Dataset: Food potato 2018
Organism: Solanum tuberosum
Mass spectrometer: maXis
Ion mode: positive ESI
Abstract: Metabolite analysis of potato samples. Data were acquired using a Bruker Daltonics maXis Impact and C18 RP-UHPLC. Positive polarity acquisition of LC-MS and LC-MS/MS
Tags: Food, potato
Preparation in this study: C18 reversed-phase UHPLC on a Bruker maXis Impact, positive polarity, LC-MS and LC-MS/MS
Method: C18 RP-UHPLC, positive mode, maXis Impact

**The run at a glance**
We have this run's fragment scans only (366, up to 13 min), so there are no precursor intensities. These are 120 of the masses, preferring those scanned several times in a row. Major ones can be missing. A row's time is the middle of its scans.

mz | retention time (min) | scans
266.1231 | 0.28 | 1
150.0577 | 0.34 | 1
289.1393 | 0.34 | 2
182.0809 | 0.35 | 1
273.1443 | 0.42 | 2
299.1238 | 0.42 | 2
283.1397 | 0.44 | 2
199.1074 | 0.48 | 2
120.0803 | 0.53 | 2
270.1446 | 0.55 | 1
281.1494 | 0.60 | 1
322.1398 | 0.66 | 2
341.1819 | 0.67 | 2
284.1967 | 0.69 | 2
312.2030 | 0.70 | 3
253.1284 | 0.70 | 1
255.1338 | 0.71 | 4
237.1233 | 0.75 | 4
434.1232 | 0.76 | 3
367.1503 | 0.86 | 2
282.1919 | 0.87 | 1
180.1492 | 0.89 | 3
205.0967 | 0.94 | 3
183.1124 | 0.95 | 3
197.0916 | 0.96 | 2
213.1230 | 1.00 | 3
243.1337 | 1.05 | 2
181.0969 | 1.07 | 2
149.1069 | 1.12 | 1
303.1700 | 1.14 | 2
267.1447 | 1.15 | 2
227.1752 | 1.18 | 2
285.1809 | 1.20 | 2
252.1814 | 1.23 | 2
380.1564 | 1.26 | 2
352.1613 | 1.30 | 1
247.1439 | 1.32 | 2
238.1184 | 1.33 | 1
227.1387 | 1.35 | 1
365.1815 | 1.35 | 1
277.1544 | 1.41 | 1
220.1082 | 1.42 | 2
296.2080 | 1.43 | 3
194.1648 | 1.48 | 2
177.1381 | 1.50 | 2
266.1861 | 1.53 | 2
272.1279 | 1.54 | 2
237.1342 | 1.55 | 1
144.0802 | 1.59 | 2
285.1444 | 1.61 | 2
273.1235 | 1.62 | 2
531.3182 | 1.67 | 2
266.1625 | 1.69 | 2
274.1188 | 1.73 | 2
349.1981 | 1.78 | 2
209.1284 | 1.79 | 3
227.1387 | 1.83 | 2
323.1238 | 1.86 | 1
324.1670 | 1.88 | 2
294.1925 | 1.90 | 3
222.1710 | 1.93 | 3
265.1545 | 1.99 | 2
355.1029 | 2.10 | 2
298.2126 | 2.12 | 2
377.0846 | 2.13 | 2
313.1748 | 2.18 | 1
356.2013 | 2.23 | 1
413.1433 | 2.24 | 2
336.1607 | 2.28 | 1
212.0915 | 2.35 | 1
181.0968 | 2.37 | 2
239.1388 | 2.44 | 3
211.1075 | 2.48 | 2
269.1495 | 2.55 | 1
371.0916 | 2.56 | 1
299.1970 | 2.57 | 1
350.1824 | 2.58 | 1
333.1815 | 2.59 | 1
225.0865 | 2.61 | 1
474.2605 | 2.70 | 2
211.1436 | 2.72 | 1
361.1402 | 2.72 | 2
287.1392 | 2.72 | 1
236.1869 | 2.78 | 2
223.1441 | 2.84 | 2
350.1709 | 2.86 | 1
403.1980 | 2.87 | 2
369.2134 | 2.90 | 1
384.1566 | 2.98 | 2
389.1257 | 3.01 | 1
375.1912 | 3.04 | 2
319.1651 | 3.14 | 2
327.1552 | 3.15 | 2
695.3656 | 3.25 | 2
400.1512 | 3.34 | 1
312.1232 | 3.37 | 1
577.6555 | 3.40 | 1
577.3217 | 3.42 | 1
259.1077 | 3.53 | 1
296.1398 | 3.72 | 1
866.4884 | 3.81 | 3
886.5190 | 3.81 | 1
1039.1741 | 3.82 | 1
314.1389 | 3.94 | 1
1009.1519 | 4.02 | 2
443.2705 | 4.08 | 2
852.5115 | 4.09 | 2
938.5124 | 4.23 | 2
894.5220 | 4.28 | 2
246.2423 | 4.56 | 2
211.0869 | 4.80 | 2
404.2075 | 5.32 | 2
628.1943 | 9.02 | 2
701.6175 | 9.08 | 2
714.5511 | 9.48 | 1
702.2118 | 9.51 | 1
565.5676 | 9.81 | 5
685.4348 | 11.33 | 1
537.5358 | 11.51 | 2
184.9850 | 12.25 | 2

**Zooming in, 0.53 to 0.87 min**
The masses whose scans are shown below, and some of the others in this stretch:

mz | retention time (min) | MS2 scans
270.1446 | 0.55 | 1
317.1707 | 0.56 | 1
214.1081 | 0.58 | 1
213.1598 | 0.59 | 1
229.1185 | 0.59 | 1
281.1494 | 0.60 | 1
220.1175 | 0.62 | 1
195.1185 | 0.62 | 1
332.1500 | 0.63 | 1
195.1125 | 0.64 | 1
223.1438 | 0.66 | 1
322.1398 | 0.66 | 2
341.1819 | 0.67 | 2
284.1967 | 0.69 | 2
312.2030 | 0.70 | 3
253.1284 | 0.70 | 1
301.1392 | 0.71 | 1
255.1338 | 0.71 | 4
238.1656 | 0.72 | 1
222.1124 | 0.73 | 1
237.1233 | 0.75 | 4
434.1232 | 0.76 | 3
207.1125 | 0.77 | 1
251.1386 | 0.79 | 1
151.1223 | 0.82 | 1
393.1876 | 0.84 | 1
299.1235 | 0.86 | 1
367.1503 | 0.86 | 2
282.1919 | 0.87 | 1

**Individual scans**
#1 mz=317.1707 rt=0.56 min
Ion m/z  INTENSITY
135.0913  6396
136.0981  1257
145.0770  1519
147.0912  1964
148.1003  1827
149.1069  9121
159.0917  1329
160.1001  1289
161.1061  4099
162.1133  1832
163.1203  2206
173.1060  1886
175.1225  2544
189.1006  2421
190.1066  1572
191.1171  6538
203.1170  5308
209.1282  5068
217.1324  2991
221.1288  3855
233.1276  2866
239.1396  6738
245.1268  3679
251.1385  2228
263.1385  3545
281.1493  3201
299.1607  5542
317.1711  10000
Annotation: Ion C14H25N2O6+, likely [M+H]+ of C14H24N2O6; structure open. Class: Diazines.
Structure candidates for C14H24N2O6 [M+H]+, most likely first: 18% CC(c1cnc(C(C)C(O)C(O)CO)cn1)C(O)C(O)CO; 82% none of these
Annotated peaks: 135.0913 C8H11N2+ loss of C6H14O6; 136.0981 C8H12N2+•; 147.0912 C9H11N2+; 149.1069 C9H13N2+ loss of C5H12O6; 159.0917 C10H11N2+; 160.1001 C10H12N2+•; 161.1061 C10H13N2+; 173.1060 C11H13N2+; 175.1225 C11H15N2+; 189.1006 C11H13N2O+; 190.1066 C8H16NO4+ loss of C6H9NO2; 191.1171 C11H15N2O+; 203.1170 C12H15N2O+; 209.1282 C11H17N2O2+ loss of C3H8O4; 217.1324 C13H17N2O+; 221.1288 C12H17N2O2+; 233.1276 C13H17N2O2+; 239.1396 C12H19N2O3+ loss of C2H6O3; 245.1268 C14H17N2O2+; 251.1385 C13H19N2O3+; 263.1385 C14H19N2O3+ loss of 3 H2O; 281.1493 C14H21N2O4+ loss of 2 H2O; 299.1607 C14H23N2O5+ loss of H2O; 317.1711 precursor

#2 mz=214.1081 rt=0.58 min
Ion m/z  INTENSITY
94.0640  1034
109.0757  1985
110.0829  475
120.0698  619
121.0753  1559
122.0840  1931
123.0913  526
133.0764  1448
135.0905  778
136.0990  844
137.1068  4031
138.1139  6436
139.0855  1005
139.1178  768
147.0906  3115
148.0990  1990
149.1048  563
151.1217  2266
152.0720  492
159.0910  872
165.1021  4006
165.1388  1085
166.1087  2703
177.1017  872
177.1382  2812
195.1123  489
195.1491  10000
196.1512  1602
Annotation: Fragments with one fitting formula: 159.0910 C10H11N2+, 147.0906 C9H11N2+, 137.1068 C8H13N2+, 121.0753 C7H9N2+. No formula scored well. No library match.

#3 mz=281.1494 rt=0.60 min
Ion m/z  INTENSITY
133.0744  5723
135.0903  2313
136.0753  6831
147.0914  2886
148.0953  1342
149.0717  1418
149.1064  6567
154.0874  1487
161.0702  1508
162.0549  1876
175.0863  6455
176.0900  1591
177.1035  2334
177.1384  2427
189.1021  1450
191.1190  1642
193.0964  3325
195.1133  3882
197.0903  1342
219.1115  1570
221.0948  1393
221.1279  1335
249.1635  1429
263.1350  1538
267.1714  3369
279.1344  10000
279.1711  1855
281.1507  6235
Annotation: Elutes with scan 1, and together they fit one molecule, C14H24N2O6, as [M+H]+ there and [M+H-2H2O]+ here. The ion is then C14H21N2O4+.
Annotated peaks: 133.0744 C8H9N2+ loss of C6H12O4; 135.0903 C8H11N2+ loss of C6H10O4; 136.0753 C8H10NO+ loss of C6H11NO3; 147.0914 C9H11N2+ loss of C5H10O4; 149.1064 C9H13N2+ loss of C5H8O4; 161.0702 C9H9N2O+ loss of C5H12O3; 162.0549 C9H8NO2+ loss of C5H13NO2; 175.0863 C10H11N2O+ loss of C4H10O3; 177.1384 C11H17N2+ loss of C3H4O4; 189.1021 C11H13N2O+ loss of C3H8O3; 193.0964 C10H13N2O2+ loss of C4H8O2; 195.1133 C10H15N2O2+ loss of C4H6O2; 197.0903 C9H13N2O3+ loss of C5H8O; 219.1115 C12H15N2O2+ loss of C2H6O2; 221.1279 C12H17N2O2+ loss of C2H4O2; 281.1507 precursor

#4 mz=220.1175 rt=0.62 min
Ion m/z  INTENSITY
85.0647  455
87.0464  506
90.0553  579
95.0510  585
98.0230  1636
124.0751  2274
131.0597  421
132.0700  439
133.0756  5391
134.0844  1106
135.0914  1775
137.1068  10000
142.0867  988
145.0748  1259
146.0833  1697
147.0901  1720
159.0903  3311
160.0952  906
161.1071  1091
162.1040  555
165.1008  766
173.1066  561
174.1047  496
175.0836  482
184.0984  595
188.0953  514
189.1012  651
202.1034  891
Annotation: Ion formula C9H18NO5+; adduct and structure open. Much of the strong signal is not assigned to this ion.

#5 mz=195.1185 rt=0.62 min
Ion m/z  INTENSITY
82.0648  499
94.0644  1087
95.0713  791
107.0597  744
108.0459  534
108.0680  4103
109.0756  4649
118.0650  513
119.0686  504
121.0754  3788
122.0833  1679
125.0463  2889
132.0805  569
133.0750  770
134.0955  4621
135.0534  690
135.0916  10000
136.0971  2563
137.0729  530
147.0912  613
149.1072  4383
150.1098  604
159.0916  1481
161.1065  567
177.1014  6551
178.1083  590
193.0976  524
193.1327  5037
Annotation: Fragments with one fitting formula: 119.0686 C5H11O3+. No formula scored well. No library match.

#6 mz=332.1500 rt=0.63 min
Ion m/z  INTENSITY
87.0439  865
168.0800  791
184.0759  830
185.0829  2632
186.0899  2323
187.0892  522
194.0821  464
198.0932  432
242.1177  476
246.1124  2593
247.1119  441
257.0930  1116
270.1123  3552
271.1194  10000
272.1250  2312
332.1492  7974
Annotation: Ion formula C18H22NO5+; adduct and structure open.
Annotated peaks: 87.0439 C4H7O2+; 168.0800 C12H10N+ loss of C6H12O5; 184.0759 C12H10NO+ loss of C6H12O4; 185.0829 C12H11NO+•; 186.0899 C12H12NO+ loss of C6H10O4; 242.1177 C15H16NO2+ loss of C3H6O3; 246.1124 C14H16NO3+ loss of C4H6O2; 270.1123 C16H16NO3+ loss of C2H6O2; 271.1194 C16H17NO3+•

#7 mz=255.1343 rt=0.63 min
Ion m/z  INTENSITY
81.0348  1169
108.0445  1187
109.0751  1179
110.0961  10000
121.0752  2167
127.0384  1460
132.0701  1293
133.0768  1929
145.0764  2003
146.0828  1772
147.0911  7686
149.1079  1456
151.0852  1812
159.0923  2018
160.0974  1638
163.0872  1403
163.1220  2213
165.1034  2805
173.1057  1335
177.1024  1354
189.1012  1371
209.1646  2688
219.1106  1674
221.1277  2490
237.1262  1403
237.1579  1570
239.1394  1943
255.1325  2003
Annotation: Ion C12H19N2O4+, likely [M+H]+ of C12H18N2O4; structure open. This scan alone may not settle the call.
Annotated peaks: 108.0445 C6H6NO+ loss of C6H13NO3; 109.0751 C6H9N2+ loss of C6H10O4; 110.0961 C7H12N+ loss of C5H7NO4; 121.0752 C7H9N2+ loss of C5H10O4; 127.0384 C6H7O3+ loss of C6H12N2O; 145.0764 C9H9N2+; 146.0828 C9H10N2+•; 147.0911 C9H11N2+ loss of C3H8O4; 149.1079 C9H13N2+ loss of C3H6O4; 151.0852 C8H11N2O+ loss of C4H8O3; 159.0923 C10H11N2+; 160.0974 C7H14NO3+ loss of C5H5NO; 163.0872 C9H11N2O+ loss of C3H8O3; 163.1220 C10H15N2+ loss of C2H4O4; 173.1057 C11H13N2+; 177.1024 C10H13N2O+ loss of C2H6O3; 189.1012 C11H13N2O+; 219.1106 C12H15N2O2+ loss of 2 H2O; 255.1325 precursor

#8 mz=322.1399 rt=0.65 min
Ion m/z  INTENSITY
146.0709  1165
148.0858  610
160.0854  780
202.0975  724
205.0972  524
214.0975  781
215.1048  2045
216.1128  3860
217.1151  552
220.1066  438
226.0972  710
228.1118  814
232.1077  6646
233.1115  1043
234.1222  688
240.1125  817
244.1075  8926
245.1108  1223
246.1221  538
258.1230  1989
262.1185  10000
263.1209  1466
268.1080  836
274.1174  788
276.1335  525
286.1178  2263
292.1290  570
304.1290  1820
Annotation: Ion C15H20N3O5+, likely [M+H]+ of C15H19N3O5; structure open.
Annotated peaks: 146.0709 C8H8N3+ loss of C7H12O5; 148.0858 C8H10N3+ loss of C7H10O5; 160.0854 C9H10N3+ loss of C6H10O5; 202.0975 C11H12N3O+ loss of C4H8O4; 205.0972 C11H13N2O2+ loss of C4H7NO3; 214.0975 C12H12N3O+ loss of C3H8O4; 215.1048 C14H15O2+ loss of CH5N3O3; 216.1128 C12H14N3O+ loss of C3H6O4; 220.1066 C11H14N3O2+ loss of C4H6O3; 226.0972 C13H12N3O+; 228.1118 C13H14N3O+ loss of C2H6O4; 232.1077 C12H14N3O2+ loss of C3H6O3; 234.1222 C12H16N3O2+ loss of C3H4O3; 240.1125 C14H14N3O+; 244.1075 C13H14N3O2+ loss of C2H6O3; 246.1221 C13H16N3O2+ loss of C2H4O3; 258.1230 C14H16N3O2+ loss of CH2O2 + H2O; 262.1185 C13H16N3O3+ loss of C2H4O2; 268.1080 C15H14N3O2+ loss of 3 H2O; 274.1174 C14H16N3O3+ loss of CH4O2; 276.1335 C14H18N3O3+ loss of CH2O2; 286.1178 C15H16N3O3+ loss of 2 H2O; 292.1290 C14H18N3O4+ loss of CH2O; 304.1290 C15H18N3O4+ loss of H2O

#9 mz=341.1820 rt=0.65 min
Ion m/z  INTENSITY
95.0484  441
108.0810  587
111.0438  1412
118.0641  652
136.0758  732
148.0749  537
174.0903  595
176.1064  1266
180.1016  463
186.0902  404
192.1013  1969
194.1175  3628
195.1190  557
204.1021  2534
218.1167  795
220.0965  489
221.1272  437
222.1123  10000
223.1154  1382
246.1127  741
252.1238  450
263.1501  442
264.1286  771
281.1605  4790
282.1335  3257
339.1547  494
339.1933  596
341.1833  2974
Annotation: Neutral losses: C2H4O2 to 281.1605. Ranked ion formulas (unconfirmed): C15H25N4O5+, score 0.63. If right, neutral C15H24N4O5, [M+H]+. If C15H25N4O5+: fragments: 282.1335 C14H20NO5+, 281.1605 C13H21N4O3+, 263.1501 C13H19N4O2+, 252.1238 C13H18NO4+, 246.1127 C14H16NO3+, 222.1123 C12H16NO3+, 221.1272 C12H17N2O2+, 220.0965 C12H14NO3+, 218.1167 C13H16NO2+, 204.1021 C12H14NO2+, 194.1175 C11H16NO2+, 192.1013 C11H14NO2+, 186.0902 C12H12NO+, 180.1016 C10H14NO2+, 176.1064 C11H14NO+, 174.0903 C11H12NO+, 148.0749 C9H10NO+, 136.0758 C8H10NO+, 118.0641 C8H8N+, 111.0438 C6H7O2+, 108.0810 C7H10N+, 95.0484 C6H7O+. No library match.

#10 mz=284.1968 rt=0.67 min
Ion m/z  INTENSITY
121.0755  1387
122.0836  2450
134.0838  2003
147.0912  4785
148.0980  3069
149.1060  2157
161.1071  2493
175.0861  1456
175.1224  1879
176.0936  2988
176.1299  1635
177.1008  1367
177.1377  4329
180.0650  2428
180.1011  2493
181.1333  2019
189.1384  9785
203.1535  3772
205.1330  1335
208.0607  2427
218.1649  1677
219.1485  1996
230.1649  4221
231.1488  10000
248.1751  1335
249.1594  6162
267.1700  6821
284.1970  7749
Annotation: Ion C14H26N3O3+, likely [M+H]+ of C14H25N3O3; structure open. Class: Diazines.
Annotated peaks: 121.0755 C7H9N2+ loss of C7H17NO3; 122.0836 C7H10N2+•; 134.0838 C8H10N2+•; 147.0912 C9H11N2+; 148.0980 C9H12N2+•; 149.1060 C9H13N2+ loss of C5H13NO3; 175.1224 C11H15N2+; 176.1299 C11H16N2+•; 177.1377 C11H17N2+ loss of C3H9NO3; 180.1011 C10H14NO2+ loss of C4H12N2O; 181.1333 C10H17N2O+ loss of C4H9NO2; 189.1384 C12H17N2+; 203.1535 C13H19N2+; 205.1330 C12H17N2O+; 218.1649 C13H20N3+; 219.1485 C13H19N2O+; 230.1649 C14H20N3+ loss of 3 H2O; 231.1488 C14H19N2O+ loss of 2 H2O + NH3; 248.1751 C14H22N3O+ loss of 2 H2O; 249.1594 C14H21N2O2+ loss of H2O + NH3; 267.1700 C14H23N2O3+ loss of NH3; 284.1970 precursor

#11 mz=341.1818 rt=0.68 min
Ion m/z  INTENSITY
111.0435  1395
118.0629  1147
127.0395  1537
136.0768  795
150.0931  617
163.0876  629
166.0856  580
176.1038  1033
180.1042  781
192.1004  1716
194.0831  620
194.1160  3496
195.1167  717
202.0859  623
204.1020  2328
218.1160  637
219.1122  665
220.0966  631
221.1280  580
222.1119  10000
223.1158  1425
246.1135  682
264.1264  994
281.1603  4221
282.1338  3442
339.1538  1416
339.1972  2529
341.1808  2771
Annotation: Neutral losses: C2H4O2 to 281.1603. No formula scored well. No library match.

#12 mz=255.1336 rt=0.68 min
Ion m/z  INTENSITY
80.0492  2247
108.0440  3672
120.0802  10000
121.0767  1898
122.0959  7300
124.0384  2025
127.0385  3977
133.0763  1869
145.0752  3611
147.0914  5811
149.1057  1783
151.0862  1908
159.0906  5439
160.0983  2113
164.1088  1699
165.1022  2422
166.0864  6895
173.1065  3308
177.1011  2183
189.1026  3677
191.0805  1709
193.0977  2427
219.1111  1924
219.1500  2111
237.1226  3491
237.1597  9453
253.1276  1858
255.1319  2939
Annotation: Ion C12H19N2O4+, likely [M+H]+ of C12H18N2O4; structure open. This scan alone may not settle the call.
Annotated peaks: 80.0492 C5H6N+ loss of C7H13NO4; 108.0440 C6H6NO+ loss of C6H13NO3; 120.0802 C8H10N+ loss of C4H9NO4; 121.0767 C7H9N2+ loss of C5H10O4; 122.0959 C8H12N+ loss of C4H7NO4; 124.0384 C6H6NO2+ loss of C6H13NO2; 127.0385 C6H7O3+ loss of C6H12N2O; 133.0763 C8H9N2+ loss of C4H10O4; 145.0752 C9H9N2+; 147.0914 C9H11N2+ loss of C3H8O4; 149.1057 C9H13N2+ loss of C3H6O4; 151.0862 C8H11N2O+ loss of C4H8O3; 159.0906 C10H11N2+; 160.0983 C10H12N2+•; 165.1022 C9H13N2O+ loss of C3H6O3; 166.0864 C9H12NO2+ loss of C3H7NO2; 173.1065 C11H13N2+; 177.1011 C10H13N2O+ loss of C2H6O3; 189.1026 C11H13N2O+; 191.0805 C10H11N2O2+; 193.0977 C10H13N2O2+ loss of C2H6O2; 219.1111 C12H15N2O2+ loss of 2 H2O; 237.1226 C12H17N2O3+ loss of H2O

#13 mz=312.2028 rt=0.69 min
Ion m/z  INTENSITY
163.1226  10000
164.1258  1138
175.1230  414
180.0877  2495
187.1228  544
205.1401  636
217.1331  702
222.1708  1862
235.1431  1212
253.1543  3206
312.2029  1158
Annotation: C14H26N5O3+ fits the precursor's mass; [M+H]+ of C14H25N5O3. Structure not assigned.
Annotated peaks: 163.1226 C10H15N2+ loss of C4H11N3O3; 175.1230 C11H15N2+ loss of C3H11N3O3; 180.0877 C7H10N5O+ loss of C7H16O2; 187.1228 C12H15N2+; 217.1331 C13H17N2O+; 222.1708 C11H20N5+ loss of C3H6O3; 235.1431 C13H19N2O2+ loss of CH7N3O; 253.1543 C13H21N2O3+ loss of CH5N3; 312.2029 precursor

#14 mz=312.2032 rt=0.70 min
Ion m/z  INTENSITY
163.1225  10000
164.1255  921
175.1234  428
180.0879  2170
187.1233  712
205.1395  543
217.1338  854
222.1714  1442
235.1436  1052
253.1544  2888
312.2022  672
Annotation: C14H26N5O3+ fits the precursor's mass; [M+H]+ of C14H25N5O3. Structure not assigned.
Annotated peaks: 163.1225 C10H15N2+ loss of C4H11N3O3; 175.1234 C11H15N2+ loss of C3H11N3O3; 180.0879 C7H10N5O+ loss of C7H16O2; 187.1233 C12H15N2+; 217.1338 C13H17N2O+; 222.1714 C11H20N5+ loss of C3H6O3; 235.1436 C13H19N2O2+ loss of CH7N3O; 253.1544 C13H21N2O3+ loss of CH5N3; 312.2022 precursor

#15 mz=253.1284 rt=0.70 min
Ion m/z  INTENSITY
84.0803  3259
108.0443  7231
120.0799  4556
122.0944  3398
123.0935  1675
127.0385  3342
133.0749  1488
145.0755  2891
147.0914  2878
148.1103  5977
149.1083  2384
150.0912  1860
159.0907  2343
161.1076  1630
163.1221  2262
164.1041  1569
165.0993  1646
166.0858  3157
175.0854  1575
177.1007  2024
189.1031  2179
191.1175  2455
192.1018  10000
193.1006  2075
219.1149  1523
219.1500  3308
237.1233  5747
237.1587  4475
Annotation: Tentative composition C11H17N4O3+. This scan alone may not settle the call.
Annotated peaks: 84.0803 C5H10N+ loss of C6H7N3O3; 108.0443 C6H6NO+ loss of C5H11N3O2; 120.0799 C8H10N+ loss of C3H7N3O3; 127.0385 C6H7O3+ loss of C5H10N4; 133.0749 C8H9N2+ loss of C3H8N2O3; 145.0755 C9H9N2+ loss of C2H8N2O3; 147.0914 C9H11N2+ loss of C2H6N2O3; 148.1103 C10H14N+ loss of CH3N3O3; 150.0912 C9H12NO+ loss of C2H5N3O2; 159.0907 C10H11N2+ loss of CH6N2O3; 161.1076 C10H13N2+ loss of CH4N2O3; 163.1221 C10H15N2+ loss of CH2N2O3; 164.1041 C8H12N4+•; 166.0858 C9H12NO2+ loss of C2H5N3O; 175.0854 C10H11N2O+ loss of CH6N2O2; 177.1007 C10H13N2O+ loss of CH4N2O2

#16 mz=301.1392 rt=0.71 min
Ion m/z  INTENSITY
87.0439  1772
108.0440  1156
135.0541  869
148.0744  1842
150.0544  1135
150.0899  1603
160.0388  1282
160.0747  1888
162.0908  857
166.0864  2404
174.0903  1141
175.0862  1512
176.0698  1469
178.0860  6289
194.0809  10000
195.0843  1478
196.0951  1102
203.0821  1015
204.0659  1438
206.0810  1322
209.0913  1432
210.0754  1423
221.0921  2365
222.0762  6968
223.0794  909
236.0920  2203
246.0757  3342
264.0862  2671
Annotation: Ion formula C13H21N2O6+; adduct and structure open. This scan alone may not settle the call.
Annotated peaks: 87.0439 C4H7O2+; 108.0440 C6H6NO+ loss of C7H15NO5; 135.0541 C7H7N2O+ loss of C6H14O5; 148.0744 C9H10NO+ loss of C4H11NO5; 150.0544 C8H8NO2+ loss of C5H13NO4; 150.0899 C9H12NO+ loss of C4H9NO5; 160.0388 C9H6NO2+; 160.0747 C10H10NO+; 162.0908 C10H12NO+ loss of C3H9NO5; 166.0864 C9H12NO2+ loss of C4H9NO4; 174.0903 C11H12NO+; 175.0862 C10H11N2O+; 176.0698 C10H10NO2+; 178.0860 C10H12NO2+ loss of C3H9NO4; 194.0809 C10H12NO3+ loss of C3H9NO3; 196.0951 C10H14NO3+ loss of C3H7NO3; 203.0821 C11H11N2O2+; 204.0659 C11H10NO3+; 206.0810 C11H12NO3+; 209.0913 C10H13N2O3+ loss of C3H8O3; 210.0754 C10H12NO4+ loss of C3H9NO2; 221.0921 C11H13N2O3+; 222.0762 C11H12NO4+; 236.0920 C12H14NO4+

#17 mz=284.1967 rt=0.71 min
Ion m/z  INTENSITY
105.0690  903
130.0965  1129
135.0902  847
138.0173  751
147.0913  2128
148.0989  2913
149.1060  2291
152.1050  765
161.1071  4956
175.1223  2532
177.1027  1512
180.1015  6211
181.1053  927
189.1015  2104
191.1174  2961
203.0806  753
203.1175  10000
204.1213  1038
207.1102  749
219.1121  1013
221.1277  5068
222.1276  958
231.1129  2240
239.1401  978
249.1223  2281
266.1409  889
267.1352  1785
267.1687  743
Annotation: Tentative composition C14H26N3O3+. This scan alone may not settle the call.
Annotated peaks: 105.0690 C8H9+ loss of C6H17N3O3; 130.0965 C5H12N3O+ loss of C9H14O2; 135.0902 C8H11N2+ loss of C6H15NO3; 138.0173 C6H4NO3+; 147.0913 C9H11N2+; 148.0989 C9H12N2+•; 149.1060 C9H13N2+ loss of C5H13NO3; 175.1223 C11H15N2+; 180.1015 C10H14NO2+ loss of C4H12N2O; 189.1015 C11H13N2O+; 191.1174 C11H15N2O+; 203.1175 C12H15N2O+; 221.1277 C12H17N2O2+; 267.1687 C14H23N2O3+ loss of NH3

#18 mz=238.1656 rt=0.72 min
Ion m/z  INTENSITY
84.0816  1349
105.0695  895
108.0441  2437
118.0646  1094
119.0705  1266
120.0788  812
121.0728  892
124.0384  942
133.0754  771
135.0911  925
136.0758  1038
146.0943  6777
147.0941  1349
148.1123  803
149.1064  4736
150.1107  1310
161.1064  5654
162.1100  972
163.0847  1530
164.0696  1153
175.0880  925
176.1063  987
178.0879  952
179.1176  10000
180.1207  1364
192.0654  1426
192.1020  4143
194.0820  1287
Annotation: Likely Argvalin, CC(C)c1ncc(CCCN=C(N)N)[nH]c1=O (C11H19N5O, [M+H]+).
Structure candidates for C11H19N5O [M+H]+, most likely first: 72% Argvalin, CC(C)c1ncc(CCCN=C(N)N)[nH]c1=O; 28% none of these
Annotated peaks: 84.0816 C5H10N+ loss of C6H10N4O; 105.0695 C8H9+ loss of C3H11N5O; 108.0441 C6H6NO+ loss of C5H14N4; 118.0646 C8H8N+ loss of C3H12N4O; 133.0754 C8H9N2+ loss of C3H11N3O; 135.0911 C8H11N2+ loss of C3H9N3O; 136.0758 C8H10NO+ loss of C3H10N4; 149.1064 C9H13N2+ loss of C2H7N3O; 161.1064 C10H13N2+ loss of CH7N3O; 163.0847 C7H9N5+•; 164.0696 C7H8N4O+•; 179.1176 C10H15N2O+ from *CCCc1cnc(C(C)C)c(=O)[nH]1

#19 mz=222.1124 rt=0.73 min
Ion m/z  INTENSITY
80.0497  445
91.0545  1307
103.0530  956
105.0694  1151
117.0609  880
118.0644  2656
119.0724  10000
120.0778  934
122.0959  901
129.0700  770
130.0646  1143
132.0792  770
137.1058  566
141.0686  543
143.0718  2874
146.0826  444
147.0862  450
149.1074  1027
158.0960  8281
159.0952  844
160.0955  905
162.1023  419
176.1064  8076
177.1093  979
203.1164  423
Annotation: Ion formula C12H16NO3+; adduct and structure open. Class: Carboxylic acids and derivatives.
Annotated peaks: 80.0497 C5H6N+ loss of C7H10O3; 91.0545 C7H7+ loss of C5H9NO3; 103.0530 C8H7+ loss of C4H9NO3; 105.0694 C8H9+ loss of C4H7NO3; 118.0644 C8H8N+ loss of C4H8O3; 119.0724 C8H9N+•; 122.0959 C8H12N+ loss of C4H4O3; 129.0700 C10H9+ loss of C2H7NO3; 130.0646 C9H8N+ loss of C3H8O3; 132.0792 C9H10N+ loss of C3H6O3; 141.0686 C11H9+; 143.0718 C10H9N+•; 158.0960 C11H12N+ loss of CH2O2 + H2O; 176.1064 C11H14NO+ loss of CH2O2

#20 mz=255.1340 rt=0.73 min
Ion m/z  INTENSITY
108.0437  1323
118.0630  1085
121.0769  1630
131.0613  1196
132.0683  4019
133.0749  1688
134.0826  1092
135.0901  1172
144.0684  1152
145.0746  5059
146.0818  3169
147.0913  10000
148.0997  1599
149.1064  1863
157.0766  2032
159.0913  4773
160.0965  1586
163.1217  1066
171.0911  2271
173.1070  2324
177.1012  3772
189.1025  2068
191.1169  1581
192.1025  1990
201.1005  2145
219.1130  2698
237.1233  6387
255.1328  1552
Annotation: Ion C12H19N2O4+, likely [M+H]+ of C12H18N2O4; structure open.
Annotated peaks: 108.0437 C6H6NO+ loss of C6H13NO3; 132.0683 C8H8N2+•; 133.0749 C8H9N2+ loss of C4H10O4; 134.0826 C8H10N2+•; 135.0901 C8H11N2+ loss of C4H8O4; 144.0684 C9H8N2+•; 145.0746 C9H9N2+; 146.0818 C6H12NO3+ loss of C6H7NO; 147.0913 C9H11N2+ loss of C3H8O4; 148.0997 C9H12N2+•; 149.1064 C9H13N2+ loss of C3H6O4; 157.0766 C10H9N2+; 159.0913 C10H11N2+; 163.1217 C10H15N2+ loss of C2H4O4; 171.0911 C11H11N2+; 173.1070 C11H13N2+; 177.1012 C10H13N2O+ loss of C2H6O3; 189.1025 C11H13N2O+; 191.1169 C11H15N2O+ loss of CH2O2 + H2O; 192.1025 C11H14NO2+ loss of CH5NO2; 201.1005 C12H13N2O+ loss of 3 H2O; 219.1130 C12H15N2O2+ loss of 2 H2O; 237.1233 C12H17N2O3+ loss of H2O; 255.1328 precursor

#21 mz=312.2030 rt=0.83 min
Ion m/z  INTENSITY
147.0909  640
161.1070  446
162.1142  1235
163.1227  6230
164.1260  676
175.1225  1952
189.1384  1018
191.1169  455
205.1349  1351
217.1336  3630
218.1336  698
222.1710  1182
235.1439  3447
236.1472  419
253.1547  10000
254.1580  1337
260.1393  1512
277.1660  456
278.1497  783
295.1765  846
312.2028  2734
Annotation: Tentative composition C14H26N5O3+.
Annotated peaks: 147.0909 C9H11N2+ loss of C5H15N3O3; 161.1070 C10H13N2+ loss of C4H13N3O3; 162.1142 C10H14N2+•; 163.1227 C10H15N2+ loss of C4H11N3O3; 175.1225 C11H15N2+ loss of C3H11N3O3; 189.1384 C12H17N2+ loss of C2H9N3O3; 191.1169 C11H15N2O+ loss of C3H11N3O2; 217.1336 C13H17N2O+; 222.1710 C11H20N5+ loss of C3H6O3; 235.1439 C13H19N2O2+ loss of CH7N3O; 253.1547 C13H21N2O3+ loss of CH5N3; 277.1660 C14H21N4O2+ loss of H2O + NH3; 295.1765 C14H23N4O3+ loss of NH3; 312.2028 precursor

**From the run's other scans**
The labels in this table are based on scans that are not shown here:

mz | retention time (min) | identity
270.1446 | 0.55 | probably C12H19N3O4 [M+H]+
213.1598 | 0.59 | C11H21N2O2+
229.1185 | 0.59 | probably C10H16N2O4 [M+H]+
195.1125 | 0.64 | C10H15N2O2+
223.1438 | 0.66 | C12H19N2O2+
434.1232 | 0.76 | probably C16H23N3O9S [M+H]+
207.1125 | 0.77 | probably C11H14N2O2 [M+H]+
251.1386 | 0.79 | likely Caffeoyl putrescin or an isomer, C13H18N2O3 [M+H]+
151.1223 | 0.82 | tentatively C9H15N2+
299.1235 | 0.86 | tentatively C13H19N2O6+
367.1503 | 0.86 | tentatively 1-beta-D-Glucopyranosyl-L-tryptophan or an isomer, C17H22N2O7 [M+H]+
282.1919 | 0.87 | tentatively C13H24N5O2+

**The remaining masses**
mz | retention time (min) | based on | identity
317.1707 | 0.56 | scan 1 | probably C14H24N2O6 [M+H]+
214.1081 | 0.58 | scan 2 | not assigned
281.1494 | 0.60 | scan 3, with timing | probably [M+H-2H2O]+ of the molecule that gives 317.1707 (C14H24N2O6)
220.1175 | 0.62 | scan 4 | probably C9H18NO5+ (the spectrum may be mixed)
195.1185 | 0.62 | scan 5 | not assigned
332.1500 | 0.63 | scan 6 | C18H22NO5+
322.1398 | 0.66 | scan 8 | probably C15H19N3O5 [M+H]+
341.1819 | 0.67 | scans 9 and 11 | not assigned
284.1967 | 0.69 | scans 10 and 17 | probably C14H25N3O3 [M+H]+
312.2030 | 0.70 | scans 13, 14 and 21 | probably C14H25N5O3 [M+H]+
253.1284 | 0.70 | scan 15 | tentatively C11H17N4O3+
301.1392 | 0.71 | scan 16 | probably C13H21N2O6+
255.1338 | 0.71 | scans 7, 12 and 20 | probably C12H18N2O4 [M+H]+
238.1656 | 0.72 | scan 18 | likely Argvalin, C11H19N5O [M+H]+
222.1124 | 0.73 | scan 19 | C12H16NO3+
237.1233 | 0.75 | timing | probably [M+H-H2O]+ of the molecule that gives 255.1338 (C12H18N2O4)
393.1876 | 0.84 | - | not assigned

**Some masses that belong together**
- At 0.56 min, 2 masses probably come from one molecule, C14H24N2O6: 317.1707 [M+H]+ and 281.1494 [M+H-2H2O]+.
- At 0.71 min, 2 masses probably come from one molecule, C12H18N2O4: 255.1338 [M+H]+ and 237.1233 [M+H-H2O]+.